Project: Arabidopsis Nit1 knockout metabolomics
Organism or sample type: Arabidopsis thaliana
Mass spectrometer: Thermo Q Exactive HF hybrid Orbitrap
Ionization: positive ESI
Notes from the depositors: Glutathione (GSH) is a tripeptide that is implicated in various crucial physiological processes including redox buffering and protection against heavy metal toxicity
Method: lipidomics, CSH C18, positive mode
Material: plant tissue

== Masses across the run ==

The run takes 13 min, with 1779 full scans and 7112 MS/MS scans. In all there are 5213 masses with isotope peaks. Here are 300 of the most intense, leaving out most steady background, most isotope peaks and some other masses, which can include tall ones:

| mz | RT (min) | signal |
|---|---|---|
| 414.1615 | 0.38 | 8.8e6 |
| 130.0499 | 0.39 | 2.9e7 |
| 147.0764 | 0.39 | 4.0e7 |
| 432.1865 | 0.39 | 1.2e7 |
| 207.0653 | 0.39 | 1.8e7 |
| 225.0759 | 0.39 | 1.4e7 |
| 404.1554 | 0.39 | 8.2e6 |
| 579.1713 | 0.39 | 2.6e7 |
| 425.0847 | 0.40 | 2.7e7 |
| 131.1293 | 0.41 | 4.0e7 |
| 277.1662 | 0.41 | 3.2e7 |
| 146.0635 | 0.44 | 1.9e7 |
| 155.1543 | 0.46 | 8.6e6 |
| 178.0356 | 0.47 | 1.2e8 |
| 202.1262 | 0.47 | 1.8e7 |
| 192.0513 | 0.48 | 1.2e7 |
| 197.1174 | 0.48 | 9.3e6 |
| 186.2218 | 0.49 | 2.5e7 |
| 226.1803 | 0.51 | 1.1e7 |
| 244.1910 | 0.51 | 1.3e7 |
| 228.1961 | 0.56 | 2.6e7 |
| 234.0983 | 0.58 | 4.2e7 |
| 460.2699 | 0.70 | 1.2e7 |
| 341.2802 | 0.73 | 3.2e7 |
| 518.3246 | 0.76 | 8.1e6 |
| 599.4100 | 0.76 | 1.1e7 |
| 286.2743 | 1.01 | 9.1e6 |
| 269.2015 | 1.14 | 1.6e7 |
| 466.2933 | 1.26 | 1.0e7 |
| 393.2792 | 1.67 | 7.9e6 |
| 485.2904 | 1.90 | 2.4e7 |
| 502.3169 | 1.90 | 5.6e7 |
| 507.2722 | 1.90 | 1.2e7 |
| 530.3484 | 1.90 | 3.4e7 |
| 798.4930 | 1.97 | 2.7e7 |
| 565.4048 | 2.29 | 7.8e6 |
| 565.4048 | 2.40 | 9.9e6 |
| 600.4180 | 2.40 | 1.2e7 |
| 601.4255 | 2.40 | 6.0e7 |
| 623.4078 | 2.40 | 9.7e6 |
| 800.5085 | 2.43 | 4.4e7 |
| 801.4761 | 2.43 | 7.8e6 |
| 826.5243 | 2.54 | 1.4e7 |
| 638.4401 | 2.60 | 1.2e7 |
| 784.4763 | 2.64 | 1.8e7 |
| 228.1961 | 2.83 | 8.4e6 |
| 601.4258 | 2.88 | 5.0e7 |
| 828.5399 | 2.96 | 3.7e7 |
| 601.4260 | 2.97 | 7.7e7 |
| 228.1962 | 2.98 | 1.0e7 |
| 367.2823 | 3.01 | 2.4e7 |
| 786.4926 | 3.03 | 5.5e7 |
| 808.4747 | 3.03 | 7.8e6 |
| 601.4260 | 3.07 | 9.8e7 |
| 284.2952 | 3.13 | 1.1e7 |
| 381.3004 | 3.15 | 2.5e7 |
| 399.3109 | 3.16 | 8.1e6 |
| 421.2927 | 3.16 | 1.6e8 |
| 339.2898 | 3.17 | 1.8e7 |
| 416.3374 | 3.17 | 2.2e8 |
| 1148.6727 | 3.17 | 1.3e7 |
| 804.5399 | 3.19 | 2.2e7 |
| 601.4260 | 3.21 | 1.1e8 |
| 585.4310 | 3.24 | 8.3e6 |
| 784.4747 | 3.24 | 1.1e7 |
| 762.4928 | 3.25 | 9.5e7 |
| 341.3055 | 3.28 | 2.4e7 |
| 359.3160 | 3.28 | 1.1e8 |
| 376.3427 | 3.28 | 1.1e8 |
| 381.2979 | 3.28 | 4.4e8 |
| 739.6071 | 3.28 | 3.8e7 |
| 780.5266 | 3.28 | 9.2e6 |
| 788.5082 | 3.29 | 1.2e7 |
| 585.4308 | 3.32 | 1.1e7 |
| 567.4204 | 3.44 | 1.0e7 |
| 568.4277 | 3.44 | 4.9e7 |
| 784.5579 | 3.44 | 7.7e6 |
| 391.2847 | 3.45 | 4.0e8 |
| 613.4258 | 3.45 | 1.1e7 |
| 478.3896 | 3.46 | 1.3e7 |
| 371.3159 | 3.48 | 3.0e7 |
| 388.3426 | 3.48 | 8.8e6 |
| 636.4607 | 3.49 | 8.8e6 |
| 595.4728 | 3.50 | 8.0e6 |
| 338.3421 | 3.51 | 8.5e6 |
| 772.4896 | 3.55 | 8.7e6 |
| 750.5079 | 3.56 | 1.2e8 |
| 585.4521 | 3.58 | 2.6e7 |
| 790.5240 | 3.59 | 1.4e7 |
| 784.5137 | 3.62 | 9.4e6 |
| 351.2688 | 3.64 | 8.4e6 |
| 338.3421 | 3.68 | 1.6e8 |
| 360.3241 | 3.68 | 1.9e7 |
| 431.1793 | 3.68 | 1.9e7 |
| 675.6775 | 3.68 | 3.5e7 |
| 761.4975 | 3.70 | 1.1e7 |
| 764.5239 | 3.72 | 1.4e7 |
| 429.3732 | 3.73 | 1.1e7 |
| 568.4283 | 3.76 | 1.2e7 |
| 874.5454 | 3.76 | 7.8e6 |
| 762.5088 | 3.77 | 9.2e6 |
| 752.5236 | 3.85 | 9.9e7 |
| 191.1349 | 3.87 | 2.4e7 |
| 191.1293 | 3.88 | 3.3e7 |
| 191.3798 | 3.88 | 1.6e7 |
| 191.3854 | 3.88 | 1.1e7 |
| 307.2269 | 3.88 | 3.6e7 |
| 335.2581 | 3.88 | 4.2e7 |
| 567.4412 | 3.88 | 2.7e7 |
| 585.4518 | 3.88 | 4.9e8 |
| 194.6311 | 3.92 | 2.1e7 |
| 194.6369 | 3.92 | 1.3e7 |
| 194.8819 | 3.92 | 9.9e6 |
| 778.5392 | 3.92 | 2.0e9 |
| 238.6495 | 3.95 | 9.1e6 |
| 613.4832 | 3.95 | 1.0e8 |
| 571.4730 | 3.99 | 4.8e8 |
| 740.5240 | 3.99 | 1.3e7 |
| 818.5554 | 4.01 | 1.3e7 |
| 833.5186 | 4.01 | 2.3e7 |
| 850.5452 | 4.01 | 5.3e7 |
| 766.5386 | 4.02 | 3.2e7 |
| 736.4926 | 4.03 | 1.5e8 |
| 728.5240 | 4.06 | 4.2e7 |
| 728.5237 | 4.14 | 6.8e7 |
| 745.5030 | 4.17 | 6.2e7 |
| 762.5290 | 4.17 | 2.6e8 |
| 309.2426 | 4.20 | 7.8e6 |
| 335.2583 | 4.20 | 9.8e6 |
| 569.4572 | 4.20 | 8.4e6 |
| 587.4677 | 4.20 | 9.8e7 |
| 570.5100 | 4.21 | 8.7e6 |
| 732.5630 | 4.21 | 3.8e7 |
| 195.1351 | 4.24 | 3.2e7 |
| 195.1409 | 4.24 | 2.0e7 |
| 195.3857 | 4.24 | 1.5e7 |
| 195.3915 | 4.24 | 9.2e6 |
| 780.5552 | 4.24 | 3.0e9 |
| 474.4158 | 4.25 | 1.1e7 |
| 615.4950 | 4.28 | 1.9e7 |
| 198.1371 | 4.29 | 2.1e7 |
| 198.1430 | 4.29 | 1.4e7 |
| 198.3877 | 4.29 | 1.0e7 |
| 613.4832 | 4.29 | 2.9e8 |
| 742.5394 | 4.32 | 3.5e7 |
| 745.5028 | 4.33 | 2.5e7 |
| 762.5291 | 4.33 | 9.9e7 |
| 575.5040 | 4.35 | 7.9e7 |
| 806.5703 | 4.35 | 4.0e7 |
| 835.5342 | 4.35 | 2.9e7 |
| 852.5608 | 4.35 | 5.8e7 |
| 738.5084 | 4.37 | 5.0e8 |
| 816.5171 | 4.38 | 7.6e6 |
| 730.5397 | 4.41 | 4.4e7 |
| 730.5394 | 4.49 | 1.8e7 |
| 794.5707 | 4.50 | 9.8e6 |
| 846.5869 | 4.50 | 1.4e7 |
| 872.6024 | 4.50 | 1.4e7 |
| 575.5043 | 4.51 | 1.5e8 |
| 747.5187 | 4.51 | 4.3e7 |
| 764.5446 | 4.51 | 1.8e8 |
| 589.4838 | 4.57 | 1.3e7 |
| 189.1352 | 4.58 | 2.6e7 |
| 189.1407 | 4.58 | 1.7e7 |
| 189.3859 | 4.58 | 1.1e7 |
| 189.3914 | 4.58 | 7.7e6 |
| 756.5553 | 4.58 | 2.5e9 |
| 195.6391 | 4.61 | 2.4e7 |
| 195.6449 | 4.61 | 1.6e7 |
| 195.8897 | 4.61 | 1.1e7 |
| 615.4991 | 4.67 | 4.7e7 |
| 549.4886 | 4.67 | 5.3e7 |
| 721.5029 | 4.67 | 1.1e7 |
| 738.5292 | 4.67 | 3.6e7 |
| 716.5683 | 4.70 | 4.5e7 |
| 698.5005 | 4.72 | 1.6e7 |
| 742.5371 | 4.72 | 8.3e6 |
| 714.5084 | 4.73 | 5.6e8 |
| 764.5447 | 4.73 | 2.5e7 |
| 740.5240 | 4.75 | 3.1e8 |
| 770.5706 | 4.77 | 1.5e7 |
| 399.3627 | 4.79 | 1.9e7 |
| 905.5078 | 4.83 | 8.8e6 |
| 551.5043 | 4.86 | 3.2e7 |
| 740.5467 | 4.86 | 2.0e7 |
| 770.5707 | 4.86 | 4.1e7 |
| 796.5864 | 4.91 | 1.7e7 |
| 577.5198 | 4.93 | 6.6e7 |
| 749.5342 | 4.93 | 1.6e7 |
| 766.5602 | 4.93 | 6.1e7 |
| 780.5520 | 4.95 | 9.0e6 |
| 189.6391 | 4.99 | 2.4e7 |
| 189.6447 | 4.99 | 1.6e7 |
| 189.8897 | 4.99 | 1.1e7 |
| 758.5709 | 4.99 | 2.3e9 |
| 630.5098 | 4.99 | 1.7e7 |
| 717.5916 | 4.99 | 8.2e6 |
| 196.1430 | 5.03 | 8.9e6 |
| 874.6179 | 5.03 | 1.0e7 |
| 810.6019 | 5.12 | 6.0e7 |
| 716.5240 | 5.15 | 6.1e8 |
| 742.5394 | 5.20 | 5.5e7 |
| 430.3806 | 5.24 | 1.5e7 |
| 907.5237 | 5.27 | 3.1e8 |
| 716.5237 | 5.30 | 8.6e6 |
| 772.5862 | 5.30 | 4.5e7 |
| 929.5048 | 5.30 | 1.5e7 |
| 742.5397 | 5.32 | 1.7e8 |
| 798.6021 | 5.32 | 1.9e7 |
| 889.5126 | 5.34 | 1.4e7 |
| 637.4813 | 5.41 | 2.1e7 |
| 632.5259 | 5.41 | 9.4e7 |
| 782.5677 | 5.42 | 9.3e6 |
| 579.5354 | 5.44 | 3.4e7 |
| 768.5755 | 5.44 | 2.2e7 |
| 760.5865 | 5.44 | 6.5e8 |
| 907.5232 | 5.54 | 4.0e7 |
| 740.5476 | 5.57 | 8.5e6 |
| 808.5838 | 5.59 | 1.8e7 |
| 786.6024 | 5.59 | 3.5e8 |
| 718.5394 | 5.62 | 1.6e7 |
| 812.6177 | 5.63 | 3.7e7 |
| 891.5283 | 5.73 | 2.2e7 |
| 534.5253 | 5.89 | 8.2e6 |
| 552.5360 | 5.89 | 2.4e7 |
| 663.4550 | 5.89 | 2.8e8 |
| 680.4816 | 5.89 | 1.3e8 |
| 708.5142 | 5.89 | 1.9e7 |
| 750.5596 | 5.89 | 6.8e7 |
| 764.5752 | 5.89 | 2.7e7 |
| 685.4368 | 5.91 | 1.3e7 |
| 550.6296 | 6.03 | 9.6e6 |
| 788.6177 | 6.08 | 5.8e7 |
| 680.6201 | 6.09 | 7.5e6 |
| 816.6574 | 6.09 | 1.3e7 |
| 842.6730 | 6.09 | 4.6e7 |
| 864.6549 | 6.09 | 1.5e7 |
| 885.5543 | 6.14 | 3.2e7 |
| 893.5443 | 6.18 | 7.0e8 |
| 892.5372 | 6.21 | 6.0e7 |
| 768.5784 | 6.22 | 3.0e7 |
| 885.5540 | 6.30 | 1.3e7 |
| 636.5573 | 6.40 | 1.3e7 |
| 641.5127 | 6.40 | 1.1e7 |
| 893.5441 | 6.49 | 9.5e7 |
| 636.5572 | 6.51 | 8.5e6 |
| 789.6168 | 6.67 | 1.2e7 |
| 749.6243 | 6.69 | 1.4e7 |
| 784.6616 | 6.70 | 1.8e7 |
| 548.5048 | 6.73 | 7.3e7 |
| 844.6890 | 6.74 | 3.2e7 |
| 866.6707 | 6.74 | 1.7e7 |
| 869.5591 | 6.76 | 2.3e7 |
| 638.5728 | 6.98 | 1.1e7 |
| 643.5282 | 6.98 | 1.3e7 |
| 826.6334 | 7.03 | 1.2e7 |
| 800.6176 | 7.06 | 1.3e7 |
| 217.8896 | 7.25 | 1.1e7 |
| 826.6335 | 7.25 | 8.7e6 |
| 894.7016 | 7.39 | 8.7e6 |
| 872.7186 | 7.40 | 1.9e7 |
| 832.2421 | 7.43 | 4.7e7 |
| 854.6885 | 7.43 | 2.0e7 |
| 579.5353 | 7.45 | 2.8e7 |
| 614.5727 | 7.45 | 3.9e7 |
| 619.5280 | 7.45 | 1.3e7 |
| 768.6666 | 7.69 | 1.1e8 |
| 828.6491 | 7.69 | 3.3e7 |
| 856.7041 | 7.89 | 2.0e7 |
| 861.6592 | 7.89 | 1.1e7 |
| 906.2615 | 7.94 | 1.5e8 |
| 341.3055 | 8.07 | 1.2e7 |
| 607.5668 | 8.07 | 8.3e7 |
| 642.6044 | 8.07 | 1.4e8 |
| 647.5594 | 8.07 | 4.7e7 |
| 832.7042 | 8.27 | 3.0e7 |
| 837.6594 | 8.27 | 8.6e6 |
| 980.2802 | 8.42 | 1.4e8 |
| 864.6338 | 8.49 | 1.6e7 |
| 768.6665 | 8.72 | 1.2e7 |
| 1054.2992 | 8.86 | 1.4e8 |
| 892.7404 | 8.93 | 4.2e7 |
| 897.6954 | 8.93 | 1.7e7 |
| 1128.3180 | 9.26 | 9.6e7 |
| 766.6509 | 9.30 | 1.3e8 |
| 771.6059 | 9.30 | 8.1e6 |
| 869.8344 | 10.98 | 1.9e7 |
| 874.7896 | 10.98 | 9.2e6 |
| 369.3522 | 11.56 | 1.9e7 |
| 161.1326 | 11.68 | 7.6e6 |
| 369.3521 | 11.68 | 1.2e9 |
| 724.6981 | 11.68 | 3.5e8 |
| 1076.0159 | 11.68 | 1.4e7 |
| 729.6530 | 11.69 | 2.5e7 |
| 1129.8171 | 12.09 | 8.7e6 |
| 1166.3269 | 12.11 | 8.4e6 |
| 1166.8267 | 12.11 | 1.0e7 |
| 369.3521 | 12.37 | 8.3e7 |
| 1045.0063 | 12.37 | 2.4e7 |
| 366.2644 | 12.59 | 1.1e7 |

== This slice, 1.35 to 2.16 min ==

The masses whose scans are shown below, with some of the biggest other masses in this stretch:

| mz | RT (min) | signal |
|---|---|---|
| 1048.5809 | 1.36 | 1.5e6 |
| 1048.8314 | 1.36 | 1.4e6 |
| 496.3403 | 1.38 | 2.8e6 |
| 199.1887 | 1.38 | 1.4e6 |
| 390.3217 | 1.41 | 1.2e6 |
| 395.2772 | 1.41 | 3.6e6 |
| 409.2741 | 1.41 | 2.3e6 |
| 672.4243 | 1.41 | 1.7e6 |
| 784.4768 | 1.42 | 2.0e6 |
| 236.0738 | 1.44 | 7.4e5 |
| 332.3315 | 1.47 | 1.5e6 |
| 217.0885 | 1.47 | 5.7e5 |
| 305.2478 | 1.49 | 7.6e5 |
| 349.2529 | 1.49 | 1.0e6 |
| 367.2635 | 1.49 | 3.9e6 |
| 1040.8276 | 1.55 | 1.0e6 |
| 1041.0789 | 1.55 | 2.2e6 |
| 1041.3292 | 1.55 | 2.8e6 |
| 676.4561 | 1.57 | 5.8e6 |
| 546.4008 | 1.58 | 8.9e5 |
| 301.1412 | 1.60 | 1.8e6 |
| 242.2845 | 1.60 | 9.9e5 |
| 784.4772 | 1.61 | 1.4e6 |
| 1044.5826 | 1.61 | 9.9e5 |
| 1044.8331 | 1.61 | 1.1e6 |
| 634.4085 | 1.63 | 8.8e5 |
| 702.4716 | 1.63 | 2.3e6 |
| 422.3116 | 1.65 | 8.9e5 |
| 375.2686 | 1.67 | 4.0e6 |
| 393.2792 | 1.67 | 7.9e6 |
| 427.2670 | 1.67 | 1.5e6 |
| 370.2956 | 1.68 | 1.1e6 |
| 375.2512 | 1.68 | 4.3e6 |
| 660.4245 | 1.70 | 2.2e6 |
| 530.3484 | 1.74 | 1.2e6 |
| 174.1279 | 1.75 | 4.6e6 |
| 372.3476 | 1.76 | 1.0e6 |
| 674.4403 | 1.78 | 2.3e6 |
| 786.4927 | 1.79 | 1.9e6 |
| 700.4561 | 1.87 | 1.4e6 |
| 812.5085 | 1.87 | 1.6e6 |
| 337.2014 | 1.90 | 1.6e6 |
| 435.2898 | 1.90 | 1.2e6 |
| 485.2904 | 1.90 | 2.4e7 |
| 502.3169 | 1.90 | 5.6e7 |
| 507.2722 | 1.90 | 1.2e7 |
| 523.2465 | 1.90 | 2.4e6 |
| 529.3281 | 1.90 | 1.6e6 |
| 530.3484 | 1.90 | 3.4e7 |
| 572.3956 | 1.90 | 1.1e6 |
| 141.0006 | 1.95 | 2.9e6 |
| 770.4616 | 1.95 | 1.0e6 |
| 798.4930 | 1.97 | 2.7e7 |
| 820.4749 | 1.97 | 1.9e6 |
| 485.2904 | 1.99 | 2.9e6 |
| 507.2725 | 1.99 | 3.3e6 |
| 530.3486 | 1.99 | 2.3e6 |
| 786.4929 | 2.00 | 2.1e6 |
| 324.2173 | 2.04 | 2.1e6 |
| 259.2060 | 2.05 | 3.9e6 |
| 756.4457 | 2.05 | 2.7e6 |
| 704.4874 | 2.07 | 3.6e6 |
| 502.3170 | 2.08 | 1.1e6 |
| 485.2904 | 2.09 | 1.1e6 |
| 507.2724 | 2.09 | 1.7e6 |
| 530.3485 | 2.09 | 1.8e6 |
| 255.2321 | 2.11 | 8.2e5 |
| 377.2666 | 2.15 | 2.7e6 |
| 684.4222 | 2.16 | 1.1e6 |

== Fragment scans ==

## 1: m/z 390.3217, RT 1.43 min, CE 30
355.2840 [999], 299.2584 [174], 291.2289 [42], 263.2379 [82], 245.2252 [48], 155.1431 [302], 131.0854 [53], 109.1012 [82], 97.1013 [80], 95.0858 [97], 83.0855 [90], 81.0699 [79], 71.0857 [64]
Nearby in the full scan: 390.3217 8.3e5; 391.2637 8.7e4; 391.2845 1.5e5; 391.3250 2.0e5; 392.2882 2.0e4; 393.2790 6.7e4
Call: Tentatively the lipid MG 18:1;O (C21H40O5, [M+NH4]+). Estimated probability 0.52.
Annotated peaks:
- m/z 71.0857 C5H11+
- m/z 81.0699 C6H9+
- m/z 83.0855 C6H11+
- m/z 95.0858 C7H11+
- m/z 97.1013 C7H13+
- m/z 109.1012 C8H13+
- m/z 131.0854 C10H11+
- m/z 155.1431 C10H19O+
- m/z 263.2379 C18H31O+
- m/z 299.2584 C18H35O3+
- m/z 355.2840 C21H39O4+

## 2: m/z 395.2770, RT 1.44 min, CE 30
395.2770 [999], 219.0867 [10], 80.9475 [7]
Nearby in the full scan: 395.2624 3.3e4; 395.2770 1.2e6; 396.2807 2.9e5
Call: Elutes with scan 1, and together they fit one molecule, C21H40O5, as [M+NH4]+ there and [M+Na]+ here. The ion is then C21H40NaO5+.

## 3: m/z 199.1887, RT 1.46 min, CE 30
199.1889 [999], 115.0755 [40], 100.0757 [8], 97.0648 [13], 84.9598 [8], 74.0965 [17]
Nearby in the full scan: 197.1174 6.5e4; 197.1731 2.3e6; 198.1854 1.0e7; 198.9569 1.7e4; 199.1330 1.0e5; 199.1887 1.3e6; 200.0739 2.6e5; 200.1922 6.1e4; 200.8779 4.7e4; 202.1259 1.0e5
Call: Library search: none. No confident formula. Small ions: 74.0965 C4H12N+.

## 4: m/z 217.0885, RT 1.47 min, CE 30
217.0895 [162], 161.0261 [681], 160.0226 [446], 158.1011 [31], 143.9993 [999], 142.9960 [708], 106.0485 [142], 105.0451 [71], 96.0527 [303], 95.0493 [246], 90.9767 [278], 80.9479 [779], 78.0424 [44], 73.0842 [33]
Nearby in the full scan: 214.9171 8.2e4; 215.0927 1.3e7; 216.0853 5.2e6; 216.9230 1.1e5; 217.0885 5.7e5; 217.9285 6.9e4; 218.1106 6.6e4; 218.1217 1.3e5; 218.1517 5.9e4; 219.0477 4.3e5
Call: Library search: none. No confident formula. Precursor loses C4H8 to 161.0261. Small ions: 95.0493 C6H7O+.

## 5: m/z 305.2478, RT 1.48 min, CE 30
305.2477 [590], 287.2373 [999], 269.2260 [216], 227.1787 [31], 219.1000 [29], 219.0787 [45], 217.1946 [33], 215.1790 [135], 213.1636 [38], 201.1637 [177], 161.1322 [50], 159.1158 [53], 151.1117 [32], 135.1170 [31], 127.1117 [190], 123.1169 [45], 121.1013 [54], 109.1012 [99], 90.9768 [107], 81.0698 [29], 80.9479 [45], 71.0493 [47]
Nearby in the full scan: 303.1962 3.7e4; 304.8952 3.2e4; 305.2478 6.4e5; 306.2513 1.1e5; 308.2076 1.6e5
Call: Likely formula C20H32O2 ([M+H]+, ion C20H33O2+). Estimated probability 0.83.
Annotated peaks:
- m/z 71.0493 C4H7O+
- m/z 109.1012 C8H13+
- m/z 121.1013 C9H13+
- m/z 123.1169 C9H15+
- m/z 127.1117 C8H15O+
- m/z 161.1322 C12H17+
- m/z 201.1637 C15H21+
- m/z 215.1790 C16H23+
- m/z 269.2260 C20H29+
- m/z 287.2373 C20H31O+
- m/z 305.2477 precursor

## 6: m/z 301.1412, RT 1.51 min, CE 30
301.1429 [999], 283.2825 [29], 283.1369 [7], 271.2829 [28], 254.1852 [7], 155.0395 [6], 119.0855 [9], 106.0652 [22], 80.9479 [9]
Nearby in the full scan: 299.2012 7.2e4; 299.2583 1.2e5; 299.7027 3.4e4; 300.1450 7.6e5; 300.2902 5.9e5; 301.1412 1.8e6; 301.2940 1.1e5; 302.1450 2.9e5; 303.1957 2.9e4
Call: The ion is C16H22NaO4+. This ion alone may not settle the call.

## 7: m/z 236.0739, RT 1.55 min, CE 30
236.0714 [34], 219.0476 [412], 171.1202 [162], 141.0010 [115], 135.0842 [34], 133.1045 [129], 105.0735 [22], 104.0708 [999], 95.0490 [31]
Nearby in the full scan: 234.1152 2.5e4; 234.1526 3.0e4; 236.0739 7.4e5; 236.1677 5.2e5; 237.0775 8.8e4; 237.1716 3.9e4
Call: Ion formula probably C12H14NO2S+. This ion alone may not settle the call. Estimated probability 0.64.
Annotated peaks:
- m/z 141.0010 C6H5O2S+
- m/z 219.0476 C12H11O2S+

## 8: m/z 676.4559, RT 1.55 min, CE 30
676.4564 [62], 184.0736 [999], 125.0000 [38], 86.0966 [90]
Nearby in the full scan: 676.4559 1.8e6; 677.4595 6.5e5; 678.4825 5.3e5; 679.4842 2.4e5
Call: Ion formula probably C35H67NO9P+.
Annotated peaks:
- m/z 86.0966 C5H12N+
- m/z 184.0736 C5H15NO4P+
- m/z 676.4564 precursor

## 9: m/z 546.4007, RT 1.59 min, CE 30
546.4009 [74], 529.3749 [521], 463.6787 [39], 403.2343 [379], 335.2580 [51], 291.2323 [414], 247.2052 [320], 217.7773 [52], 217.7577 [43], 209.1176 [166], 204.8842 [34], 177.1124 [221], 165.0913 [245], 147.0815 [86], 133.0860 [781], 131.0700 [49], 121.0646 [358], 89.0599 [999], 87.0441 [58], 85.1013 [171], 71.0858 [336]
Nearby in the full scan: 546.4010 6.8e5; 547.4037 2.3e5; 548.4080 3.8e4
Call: [M+NH4]+ of C29H52O8; a weak lead is CCCCCCCCCc1ccc(OCCOCCOCCOCCOCCOCCOCCO)cc1 or something close to it. Estimated probability 0.52.
Chance of each structure for C29H52O8 [M+NH4]+:
- CCCCCCCCCc1ccc(OCCOCCOCCOCCOCCOCCOCCO)cc1 0.22
- CCCCCCC(C)(C)c1ccc(OCCOCCOCCOCCOCCOCCOCCO)cc1 0.18
- not listed 0.60
Annotated peaks:
- m/z 71.0858 C5H11+
- m/z 85.1013 C6H13+
- m/z 87.0441 C4H7O2+
- m/z 121.0646 C8H9O+
- m/z 131.0700 C6H11O3+
- m/z 147.0815 C10H11O+
- m/z 165.0913 C10H13O2+
- m/z 209.1176 C12H17O3+
- m/z 247.2052 C17H27O+
- m/z 291.2323 C19H31O2+
- m/z 403.2343 C20H35O8+
- m/z 529.3749 C29H53O8+
- m/z 546.4009 precursor

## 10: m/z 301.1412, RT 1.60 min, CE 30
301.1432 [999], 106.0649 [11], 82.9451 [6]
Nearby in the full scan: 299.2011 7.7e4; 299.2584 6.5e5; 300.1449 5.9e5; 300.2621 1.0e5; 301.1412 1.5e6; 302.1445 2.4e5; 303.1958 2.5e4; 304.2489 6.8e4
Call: The ion is C16H22NaO4+. This ion alone may not settle the call.

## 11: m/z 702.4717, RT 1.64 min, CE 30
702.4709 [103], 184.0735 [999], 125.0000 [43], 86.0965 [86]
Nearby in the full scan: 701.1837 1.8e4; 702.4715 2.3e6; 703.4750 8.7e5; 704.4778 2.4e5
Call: Ion formula probably C37H69NO9P+.
Annotated peaks:
- m/z 86.0965 C5H12N+
- m/z 125.0000 C2H6O4P+
- m/z 184.0735 C5H15NO4P+
- m/z 702.4709 precursor

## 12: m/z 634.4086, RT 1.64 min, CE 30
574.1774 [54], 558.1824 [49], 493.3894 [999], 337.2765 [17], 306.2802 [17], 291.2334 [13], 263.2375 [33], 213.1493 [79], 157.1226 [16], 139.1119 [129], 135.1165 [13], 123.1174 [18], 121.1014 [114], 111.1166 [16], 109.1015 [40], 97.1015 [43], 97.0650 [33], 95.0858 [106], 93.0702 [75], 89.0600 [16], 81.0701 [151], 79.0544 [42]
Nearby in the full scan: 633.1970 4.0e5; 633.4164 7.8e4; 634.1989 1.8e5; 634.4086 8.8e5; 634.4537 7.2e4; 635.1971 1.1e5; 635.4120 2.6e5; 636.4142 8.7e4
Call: The ion is C32H61NO9P+. Estimated probability 0.98.
Annotated peaks:
- m/z 79.0544 C6H7+
- m/z 81.0701 C6H9+
- m/z 93.0702 C7H9+
- m/z 95.0858 C7H11+
- m/z 97.1015 C7H13+
- m/z 109.1015 C8H13+
- m/z 121.1014 C9H13+
- m/z 139.1119 C9H15O+
- m/z 213.1493 C12H21O3+
- m/z 493.3894 C30H53O5+

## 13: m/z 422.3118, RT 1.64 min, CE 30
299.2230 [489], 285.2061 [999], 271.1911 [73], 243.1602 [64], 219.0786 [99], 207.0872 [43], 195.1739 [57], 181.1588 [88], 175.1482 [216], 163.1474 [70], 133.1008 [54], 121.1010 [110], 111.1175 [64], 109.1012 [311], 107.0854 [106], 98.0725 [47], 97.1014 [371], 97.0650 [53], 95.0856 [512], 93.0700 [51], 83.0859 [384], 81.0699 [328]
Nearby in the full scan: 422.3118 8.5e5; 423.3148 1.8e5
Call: Ion formula probably C21H44NO7+. This ion alone may not settle the call. Estimated probability 0.66.
Annotated peaks:
- m/z 81.0699 C6H9+
- m/z 83.0859 C6H11+
- m/z 93.0700 C7H9+
- m/z 95.0856 C7H11+
- m/z 97.0650 C6H9O+
- m/z 97.1014 C7H13+
- m/z 107.0854 C8H11+
- m/z 109.1012 C8H13+
- m/z 111.1175 C8H15+
- m/z 121.1010 C9H13+
- m/z 133.1008 C10H13+
- m/z 163.1474 C12H19+
- m/z 175.1482 C13H19+
- m/z 181.1588 C12H21O+
- m/z 195.1739 C13H23O+
- m/z 207.0872 C8H15O6+

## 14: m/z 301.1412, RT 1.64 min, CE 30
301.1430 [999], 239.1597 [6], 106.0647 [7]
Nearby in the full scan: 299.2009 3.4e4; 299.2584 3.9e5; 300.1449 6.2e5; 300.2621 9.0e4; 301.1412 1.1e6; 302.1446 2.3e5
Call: The ion is C16H22NaO4+. This scan alone may not settle the call.

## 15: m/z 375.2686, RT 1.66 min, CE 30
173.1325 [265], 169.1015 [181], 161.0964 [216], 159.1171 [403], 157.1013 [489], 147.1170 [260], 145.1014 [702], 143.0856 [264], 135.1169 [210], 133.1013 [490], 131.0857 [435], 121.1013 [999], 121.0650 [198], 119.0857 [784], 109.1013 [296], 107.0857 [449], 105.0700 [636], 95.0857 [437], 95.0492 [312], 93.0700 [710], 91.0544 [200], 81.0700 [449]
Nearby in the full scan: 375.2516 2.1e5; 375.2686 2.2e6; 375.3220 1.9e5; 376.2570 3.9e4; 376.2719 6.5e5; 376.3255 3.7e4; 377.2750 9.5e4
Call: Ion formula probably C27H35O+. Estimated probability 0.74.
Annotated peaks:
- m/z 81.0700 C6H9+
- m/z 91.0544 C7H7+
- m/z 93.0700 C7H9+
- m/z 95.0492 C6H7O+
- m/z 95.0857 C7H11+
- m/z 105.0700 C8H9+
- m/z 107.0857 C8H11+
- m/z 109.1013 C8H13+
- m/z 119.0857 C9H11+
- m/z 121.0650 C8H9O+
- m/z 121.1013 C9H13+
- m/z 131.0857 C10H11+
- m/z 133.1013 C10H13+
- m/z 135.1169 C10H15+
- m/z 143.0856 C11H11+
- m/z 145.1014 C11H13+
- m/z 147.1170 C11H15+
- m/z 157.1013 C12H13+
- m/z 159.1171 C12H15+
- m/z 161.0964 C11H13O+
- m/z 169.1015 C13H13+
- m/z 173.1325 C13H17+

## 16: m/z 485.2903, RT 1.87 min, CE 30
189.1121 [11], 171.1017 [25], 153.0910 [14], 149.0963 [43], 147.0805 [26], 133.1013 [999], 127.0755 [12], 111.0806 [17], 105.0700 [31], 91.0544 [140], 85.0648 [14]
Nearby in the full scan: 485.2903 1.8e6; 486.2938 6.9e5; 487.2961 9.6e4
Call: [M+H]+ of C29H40O6; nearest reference CCCc1ccc(C2OC(C(O)CO)C3OC(c4ccc(CCC)cc4)OC(CCC)C3O2)cc1, or a close isomer.
Annotated peaks:
- m/z 91.0544 C7H7+
- m/z 105.0700 C8H9+
- m/z 111.0806 C7H11O+
- m/z 133.1013 C10H13+
- m/z 147.0805 C10H11O+
- m/z 149.0963 C10H13O+
- m/z 153.0910 C9H13O2+

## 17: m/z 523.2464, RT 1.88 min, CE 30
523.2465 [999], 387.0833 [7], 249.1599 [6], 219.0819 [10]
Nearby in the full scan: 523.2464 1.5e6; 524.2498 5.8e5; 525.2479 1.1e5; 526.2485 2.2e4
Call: Elutes with scan 16, and together they fit one molecule, C29H40O6, as [M+H]+ there and [M+K]+ here. The ion is then C29H40KO6+.

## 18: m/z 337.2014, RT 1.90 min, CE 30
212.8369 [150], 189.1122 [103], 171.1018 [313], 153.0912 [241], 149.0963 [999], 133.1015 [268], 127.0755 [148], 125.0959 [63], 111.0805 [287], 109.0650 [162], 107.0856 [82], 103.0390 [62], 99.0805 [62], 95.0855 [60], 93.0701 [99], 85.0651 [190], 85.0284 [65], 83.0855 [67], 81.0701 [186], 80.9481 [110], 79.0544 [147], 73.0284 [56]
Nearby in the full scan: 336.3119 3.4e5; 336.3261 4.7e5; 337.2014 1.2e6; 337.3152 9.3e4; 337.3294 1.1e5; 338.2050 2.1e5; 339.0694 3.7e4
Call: Likely formula C19H28O5 ([M+H]+, ion C19H29O5+). Estimated probability 0.90.
Annotated peaks:
- m/z 73.0284 C3H5O2+
- m/z 79.0544 C6H7+
- m/z 81.0701 C6H9+
- m/z 83.0855 C6H11+
- m/z 85.0284 C4H5O2+
- m/z 85.0651 C5H9O+
- m/z 93.0701 C7H9+
- m/z 95.0855 C7H11+
- m/z 99.0805 C6H11O+
- m/z 103.0390 C4H7O3+
- m/z 107.0856 C8H11+
- m/z 109.0650 C7H9O+
- m/z 111.0805 C7H11O+
- m/z 125.0959 C8H13O+
- m/z 127.0755 C7H11O2+
- m/z 133.1015 C10H13+
- m/z 149.0963 C10H13O+
- m/z 153.0912 C9H13O2+
- m/z 171.1018 C9H15O3+
- m/z 189.1122 C9H17O4+

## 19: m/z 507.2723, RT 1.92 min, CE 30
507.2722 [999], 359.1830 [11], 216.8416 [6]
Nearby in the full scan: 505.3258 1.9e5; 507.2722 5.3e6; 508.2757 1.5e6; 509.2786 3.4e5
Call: Appears at about the same time as scan 16, and the two masses fit one molecule, C29H40O6, as [M+H]+ there and [M+Na]+ here. The ion is then C29H40NaO6+.
Chance of each structure for C29H40O6 [M+Na]+:
- CCCc1ccc(C2OC(C(O)CO)C3OC(c4ccc(CCC)cc4)OC(CCC)C3O2)cc1 0.23
- not listed 0.77
Annotated peaks:
- m/z 359.1830 C19H28NaO5+
- m/z 507.2722 precursor

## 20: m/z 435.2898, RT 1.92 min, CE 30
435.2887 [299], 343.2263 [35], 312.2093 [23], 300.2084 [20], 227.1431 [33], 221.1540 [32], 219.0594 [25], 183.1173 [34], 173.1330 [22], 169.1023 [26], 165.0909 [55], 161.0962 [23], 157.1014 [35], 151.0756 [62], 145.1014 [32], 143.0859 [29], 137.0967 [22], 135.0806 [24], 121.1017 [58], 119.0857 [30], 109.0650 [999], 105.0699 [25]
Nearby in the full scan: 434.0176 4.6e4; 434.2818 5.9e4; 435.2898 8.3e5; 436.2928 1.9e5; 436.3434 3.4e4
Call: The ion is C29H39O3+. Estimated probability 0.98.
Annotated peaks:
- m/z 109.0650 C7H9O+
- m/z 121.1017 C9H13+
- m/z 151.0756 C9H11O2+
- m/z 165.0909 C10H13O2+
- m/z 435.2887 precursor

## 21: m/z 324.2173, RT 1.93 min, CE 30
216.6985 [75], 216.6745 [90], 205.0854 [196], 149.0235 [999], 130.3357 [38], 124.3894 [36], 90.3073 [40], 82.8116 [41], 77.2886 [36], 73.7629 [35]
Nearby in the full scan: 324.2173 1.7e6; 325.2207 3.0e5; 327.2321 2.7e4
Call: Likely formula C18H26O4 ([M+NH4]+, ion C18H30NO4+). Estimated probability 0.98.
Chance of each structure for C18H26O4 [M+NH4]+:
- 1-O-butyl 2-O-hexyl benzene-1,2-dicarboxylate, CCCCCCOC(=O)c1ccccc1C(=O)OCCCC 0.18
- not listed 0.82
Annotated peaks:
- m/z 149.0235 C8H5O3+

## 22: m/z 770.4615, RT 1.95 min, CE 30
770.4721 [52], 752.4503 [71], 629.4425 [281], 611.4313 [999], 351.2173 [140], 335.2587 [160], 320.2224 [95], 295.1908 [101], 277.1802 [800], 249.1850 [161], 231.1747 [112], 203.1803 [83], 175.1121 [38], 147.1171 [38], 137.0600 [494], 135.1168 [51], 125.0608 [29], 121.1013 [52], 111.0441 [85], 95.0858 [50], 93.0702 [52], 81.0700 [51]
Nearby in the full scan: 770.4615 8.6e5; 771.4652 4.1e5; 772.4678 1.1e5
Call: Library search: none. No confident formula. Precursor loses C2H8NO4P to 629.4425. Small ions: 137.0600 C8H9O2+, 135.1168 C10H15+, 121.1013 C9H13+, 111.0441 C6H7O2+, 95.0858 C7H11+, 93.0702 C7H9+, 81.0700 C6H9+.

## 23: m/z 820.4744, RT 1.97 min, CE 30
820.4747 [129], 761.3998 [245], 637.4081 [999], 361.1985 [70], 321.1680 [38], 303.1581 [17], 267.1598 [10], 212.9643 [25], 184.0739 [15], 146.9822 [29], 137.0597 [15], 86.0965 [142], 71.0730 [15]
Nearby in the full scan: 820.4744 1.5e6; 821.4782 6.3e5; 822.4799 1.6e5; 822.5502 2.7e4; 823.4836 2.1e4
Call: Ion formula probably C42H72NNaO11P+. Estimated probability 0.62.
Annotated peaks:
- m/z 86.0965 C5H12N+
- m/z 761.3998 C39H63NaO11P+
- m/z 820.4747 precursor

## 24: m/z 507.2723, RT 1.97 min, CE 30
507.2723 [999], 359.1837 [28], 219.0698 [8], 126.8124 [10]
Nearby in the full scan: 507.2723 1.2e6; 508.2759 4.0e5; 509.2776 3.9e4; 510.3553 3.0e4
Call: Ion formula probably C29H40NaO6+. Estimated probability 0.77.
Chance of each structure for C29H40O6 [M+Na]+:
- CCCc1ccc(C2OC(C(O)CO)C3OC(c4ccc(CCC)cc4)OC(CCC)C3O2)cc1 0.13
- not listed 0.87
Annotated peaks:
- m/z 359.1837 C19H28NaO5+
- m/z 507.2723 precursor

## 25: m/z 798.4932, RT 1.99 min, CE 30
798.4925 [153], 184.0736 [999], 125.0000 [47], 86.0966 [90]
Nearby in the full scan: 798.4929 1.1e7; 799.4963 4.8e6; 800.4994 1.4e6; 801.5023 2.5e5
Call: Ion formula probably C42H73NO11P+. Estimated probability 0.70.
Annotated peaks:
- m/z 86.0966 C5H12N+
- m/z 125.0000 C2H6O4P+
- m/z 184.0736 C5H15NO4P+
- m/z 798.4925 precursor

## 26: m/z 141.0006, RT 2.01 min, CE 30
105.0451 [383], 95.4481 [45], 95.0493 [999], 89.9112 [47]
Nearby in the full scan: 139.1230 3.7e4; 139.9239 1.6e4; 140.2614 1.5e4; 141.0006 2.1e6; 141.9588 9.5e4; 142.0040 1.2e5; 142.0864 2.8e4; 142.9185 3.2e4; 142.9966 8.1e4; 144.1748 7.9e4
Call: The ion is C6H5O2S+. This scan alone may not settle the call. Much of the strong signal is not assigned to this ion.

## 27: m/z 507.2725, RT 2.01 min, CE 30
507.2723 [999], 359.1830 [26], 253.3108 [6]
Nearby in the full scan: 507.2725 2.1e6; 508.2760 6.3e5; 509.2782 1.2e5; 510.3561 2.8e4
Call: The ion is C29H40NaO6+. This scan alone may not settle the call. Estimated probability 0.95.
Annotated peaks:
- m/z 359.1830 C19H28NaO5+
- m/z 507.2723 precursor

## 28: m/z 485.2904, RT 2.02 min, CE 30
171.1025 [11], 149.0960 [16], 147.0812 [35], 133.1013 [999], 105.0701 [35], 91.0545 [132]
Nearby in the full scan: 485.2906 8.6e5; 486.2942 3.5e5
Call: C29H40O6, [M+H]+: CCCc1ccc(C2OC(C(O)CO)C3OC(c4ccc(CCC)cc4)OC(CCC)C3O2)cc1 or an isomer (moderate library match).
Annotated peaks:
- m/z 91.0545 C7H7+
- m/z 105.0701 C8H9+
- m/z 133.1013 C10H13+
- m/z 147.0812 C10H11O+
- m/z 149.0960 C10H13O+

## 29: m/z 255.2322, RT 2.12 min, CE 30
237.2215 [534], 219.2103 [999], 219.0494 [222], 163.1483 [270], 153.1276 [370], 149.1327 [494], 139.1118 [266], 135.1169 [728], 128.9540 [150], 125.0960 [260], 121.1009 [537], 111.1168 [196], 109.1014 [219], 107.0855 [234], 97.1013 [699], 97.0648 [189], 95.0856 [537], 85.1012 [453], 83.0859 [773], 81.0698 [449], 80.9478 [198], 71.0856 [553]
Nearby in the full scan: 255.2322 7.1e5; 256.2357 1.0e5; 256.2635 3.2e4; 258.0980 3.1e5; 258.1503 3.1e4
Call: The ion is C16H31O2+. Estimated probability 1.00.
Annotated peaks:
- m/z 71.0856 C5H11+
- m/z 81.0698 C6H9+
- m/z 83.0859 C6H11+
- m/z 85.1012 C6H13+
- m/z 95.0856 C7H11+
- m/z 97.0648 C6H9O+
- m/z 97.1013 C7H13+
- m/z 107.0855 C8H11+
- m/z 109.1014 C8H13+
- m/z 111.1168 C8H15+
- m/z 121.1009 C9H13+
- m/z 125.0960 C8H13O+
- m/z 135.1169 C10H15+
- m/z 139.1118 C9H15O+
- m/z 153.1276 C10H17O+
- m/z 219.2103 C16H27+
- m/z 237.2215 C16H29O+

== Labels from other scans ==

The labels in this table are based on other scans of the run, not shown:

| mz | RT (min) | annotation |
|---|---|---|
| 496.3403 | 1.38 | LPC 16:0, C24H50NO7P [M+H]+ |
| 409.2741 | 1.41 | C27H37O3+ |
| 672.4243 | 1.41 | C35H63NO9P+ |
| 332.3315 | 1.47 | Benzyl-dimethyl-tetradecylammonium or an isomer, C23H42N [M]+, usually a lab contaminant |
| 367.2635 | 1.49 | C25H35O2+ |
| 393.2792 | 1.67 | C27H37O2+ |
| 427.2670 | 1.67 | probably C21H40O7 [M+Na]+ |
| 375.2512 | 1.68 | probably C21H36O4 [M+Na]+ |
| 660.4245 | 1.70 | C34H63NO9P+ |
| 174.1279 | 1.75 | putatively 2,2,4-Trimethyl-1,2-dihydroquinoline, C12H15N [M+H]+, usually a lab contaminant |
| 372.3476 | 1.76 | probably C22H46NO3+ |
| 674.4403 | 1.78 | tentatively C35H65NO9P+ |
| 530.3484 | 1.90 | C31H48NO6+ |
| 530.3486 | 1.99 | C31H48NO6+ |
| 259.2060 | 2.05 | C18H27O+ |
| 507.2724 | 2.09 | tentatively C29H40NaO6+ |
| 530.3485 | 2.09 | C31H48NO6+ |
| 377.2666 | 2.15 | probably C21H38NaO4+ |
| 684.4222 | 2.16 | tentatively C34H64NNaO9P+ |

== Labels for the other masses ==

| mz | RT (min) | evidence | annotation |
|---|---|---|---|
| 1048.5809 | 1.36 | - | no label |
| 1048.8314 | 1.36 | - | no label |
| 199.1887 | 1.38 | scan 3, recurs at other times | no label (perhaps background, or a peak's tail) |
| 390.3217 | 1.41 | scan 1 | tentatively MG 18:1;O, C21H40O5 [M+NH4]+ |
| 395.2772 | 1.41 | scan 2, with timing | probably [M+Na]+ of the molecule that gives 390.3217 (tentatively MG 18:1;O) |
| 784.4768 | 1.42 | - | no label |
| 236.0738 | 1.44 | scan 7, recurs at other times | tentatively C12H14NO2S+ (perhaps background, or a peak's tail) |
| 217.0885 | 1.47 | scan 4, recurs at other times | no label (perhaps background, or a peak's tail) |
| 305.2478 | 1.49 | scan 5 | probably C20H32O2 [M+H]+ |
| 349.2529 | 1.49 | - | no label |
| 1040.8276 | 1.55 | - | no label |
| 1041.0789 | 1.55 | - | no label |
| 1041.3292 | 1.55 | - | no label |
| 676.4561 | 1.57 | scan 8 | tentatively C35H67NO9P+ |
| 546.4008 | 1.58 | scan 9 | tentatively CCCCCCCCCc1ccc(OCCOCCOCCOCCOCCOCCOCCO)cc1 or an isomer, C29H52O8 [M+NH4]+, usually a lab contaminant |
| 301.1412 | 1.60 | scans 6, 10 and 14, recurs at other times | probably C16H22NaO4+ (perhaps background, or a peak's tail) |
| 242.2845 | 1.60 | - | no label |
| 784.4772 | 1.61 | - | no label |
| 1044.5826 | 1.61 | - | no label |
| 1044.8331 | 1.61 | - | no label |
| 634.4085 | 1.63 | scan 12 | C32H61NO9P+ |
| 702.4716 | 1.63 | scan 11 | tentatively C37H69NO9P+ |
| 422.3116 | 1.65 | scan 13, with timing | probably [M+NH4]+ of the molecule that gives 427.2670 (C21H40O7) |
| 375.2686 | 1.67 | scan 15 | tentatively C27H35O+ |
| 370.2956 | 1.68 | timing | probably [M+NH4]+ of the molecule that gives 375.2512 (C21H36O4) |
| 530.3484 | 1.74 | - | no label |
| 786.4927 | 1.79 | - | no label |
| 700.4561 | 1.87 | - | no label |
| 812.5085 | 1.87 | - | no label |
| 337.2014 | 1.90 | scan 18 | probably C19H28O5 [M+H]+ |
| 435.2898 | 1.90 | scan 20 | C29H39O3+ |
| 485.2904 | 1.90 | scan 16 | tentatively CCCc1ccc(C2OC(C(O)CO)C3OC(c4ccc(CCC)cc4)OC(CCC)C3O2)cc1 or an isomer, C29H40O6 [M+H]+ |
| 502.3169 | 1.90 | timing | probably [M+NH4]+ of the molecule that gives 485.2904 (C29H40O6) |
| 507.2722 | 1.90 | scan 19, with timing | probably [M+Na]+ of the molecule that gives 485.2904 (C29H40O6) |
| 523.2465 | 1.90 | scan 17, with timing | probably [M+K]+ of the molecule that gives 485.2904 (C29H40O6) |
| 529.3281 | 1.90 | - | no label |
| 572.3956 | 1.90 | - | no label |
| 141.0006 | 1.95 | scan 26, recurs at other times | probably C6H5O2S+ (the spectrum may be mixed) (perhaps background, or a peak's tail) |
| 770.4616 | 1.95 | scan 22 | no label |
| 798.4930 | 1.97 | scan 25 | tentatively C42H73NO11P+ |
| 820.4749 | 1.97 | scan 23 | tentatively C42H72NNaO11P+ |
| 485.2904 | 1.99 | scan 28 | tentatively CCCc1ccc(C2OC(C(O)CO)C3OC(c4ccc(CCC)cc4)OC(CCC)C3O2)cc1 or an isomer, C29H40O6 [M+H]+ |
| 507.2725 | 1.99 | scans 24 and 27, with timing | probably [M+Na]+ of the molecule that gives 485.2904 (C29H40O6) |
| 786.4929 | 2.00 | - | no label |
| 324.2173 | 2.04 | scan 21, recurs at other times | probably C18H26O4 [M+NH4]+ (perhaps background, or a peak's tail) |
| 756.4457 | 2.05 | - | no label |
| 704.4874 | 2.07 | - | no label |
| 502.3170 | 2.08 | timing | probably [M+NH4]+ of the molecule that gives 507.2724 (tentatively C29H40O6) |
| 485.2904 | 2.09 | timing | probably [M+H]+ of the molecule that gives 507.2724 (tentatively C29H40O6) |
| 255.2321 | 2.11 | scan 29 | C16H31O2+ |

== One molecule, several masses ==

- At 1.41 min, 2 masses probably come from one molecule, tentatively MG 18:1;O (C21H40O5): 390.3217 [M+NH4]+ and 395.2772 [M+Na]+.
- At 1.67 min, 2 masses probably come from one molecule, C21H40O7: 427.2670 [M+Na]+ and 422.3116 [M+NH4]+.
- At 1.68 min, 2 masses probably come from one molecule, C21H36O4: 375.2512 [M+Na]+ and 370.2956 [M+NH4]+.
- At 1.90 min, 4 masses probably come from one molecule, tentatively CCCc1ccc(C2OC(C(O)CO)C3OC(c4ccc(CCC)cc4)OC(CCC)C3O2)cc1 or an isomer (C29H40O6): 485.2904 [M+H]+, 507.2722 [M+Na]+, 502.3169 [M+NH4]+ and 523.2465 [M+K]+.
- At 1.99 min, 2 masses probably come from one molecule, tentatively CCCc1ccc(C2OC(C(O)CO)C3OC(c4ccc(CCC)cc4)OC(CCC)C3O2)cc1 or an isomer (C29H40O6): 485.2904 [M+H]+ and 507.2725 [M+Na]+.
- At 2.09 min, 3 masses probably come from one molecule, C29H40O6: 507.2724 [M+Na]+, 485.2904 [M+H]+ and 502.3170 [M+NH4]+.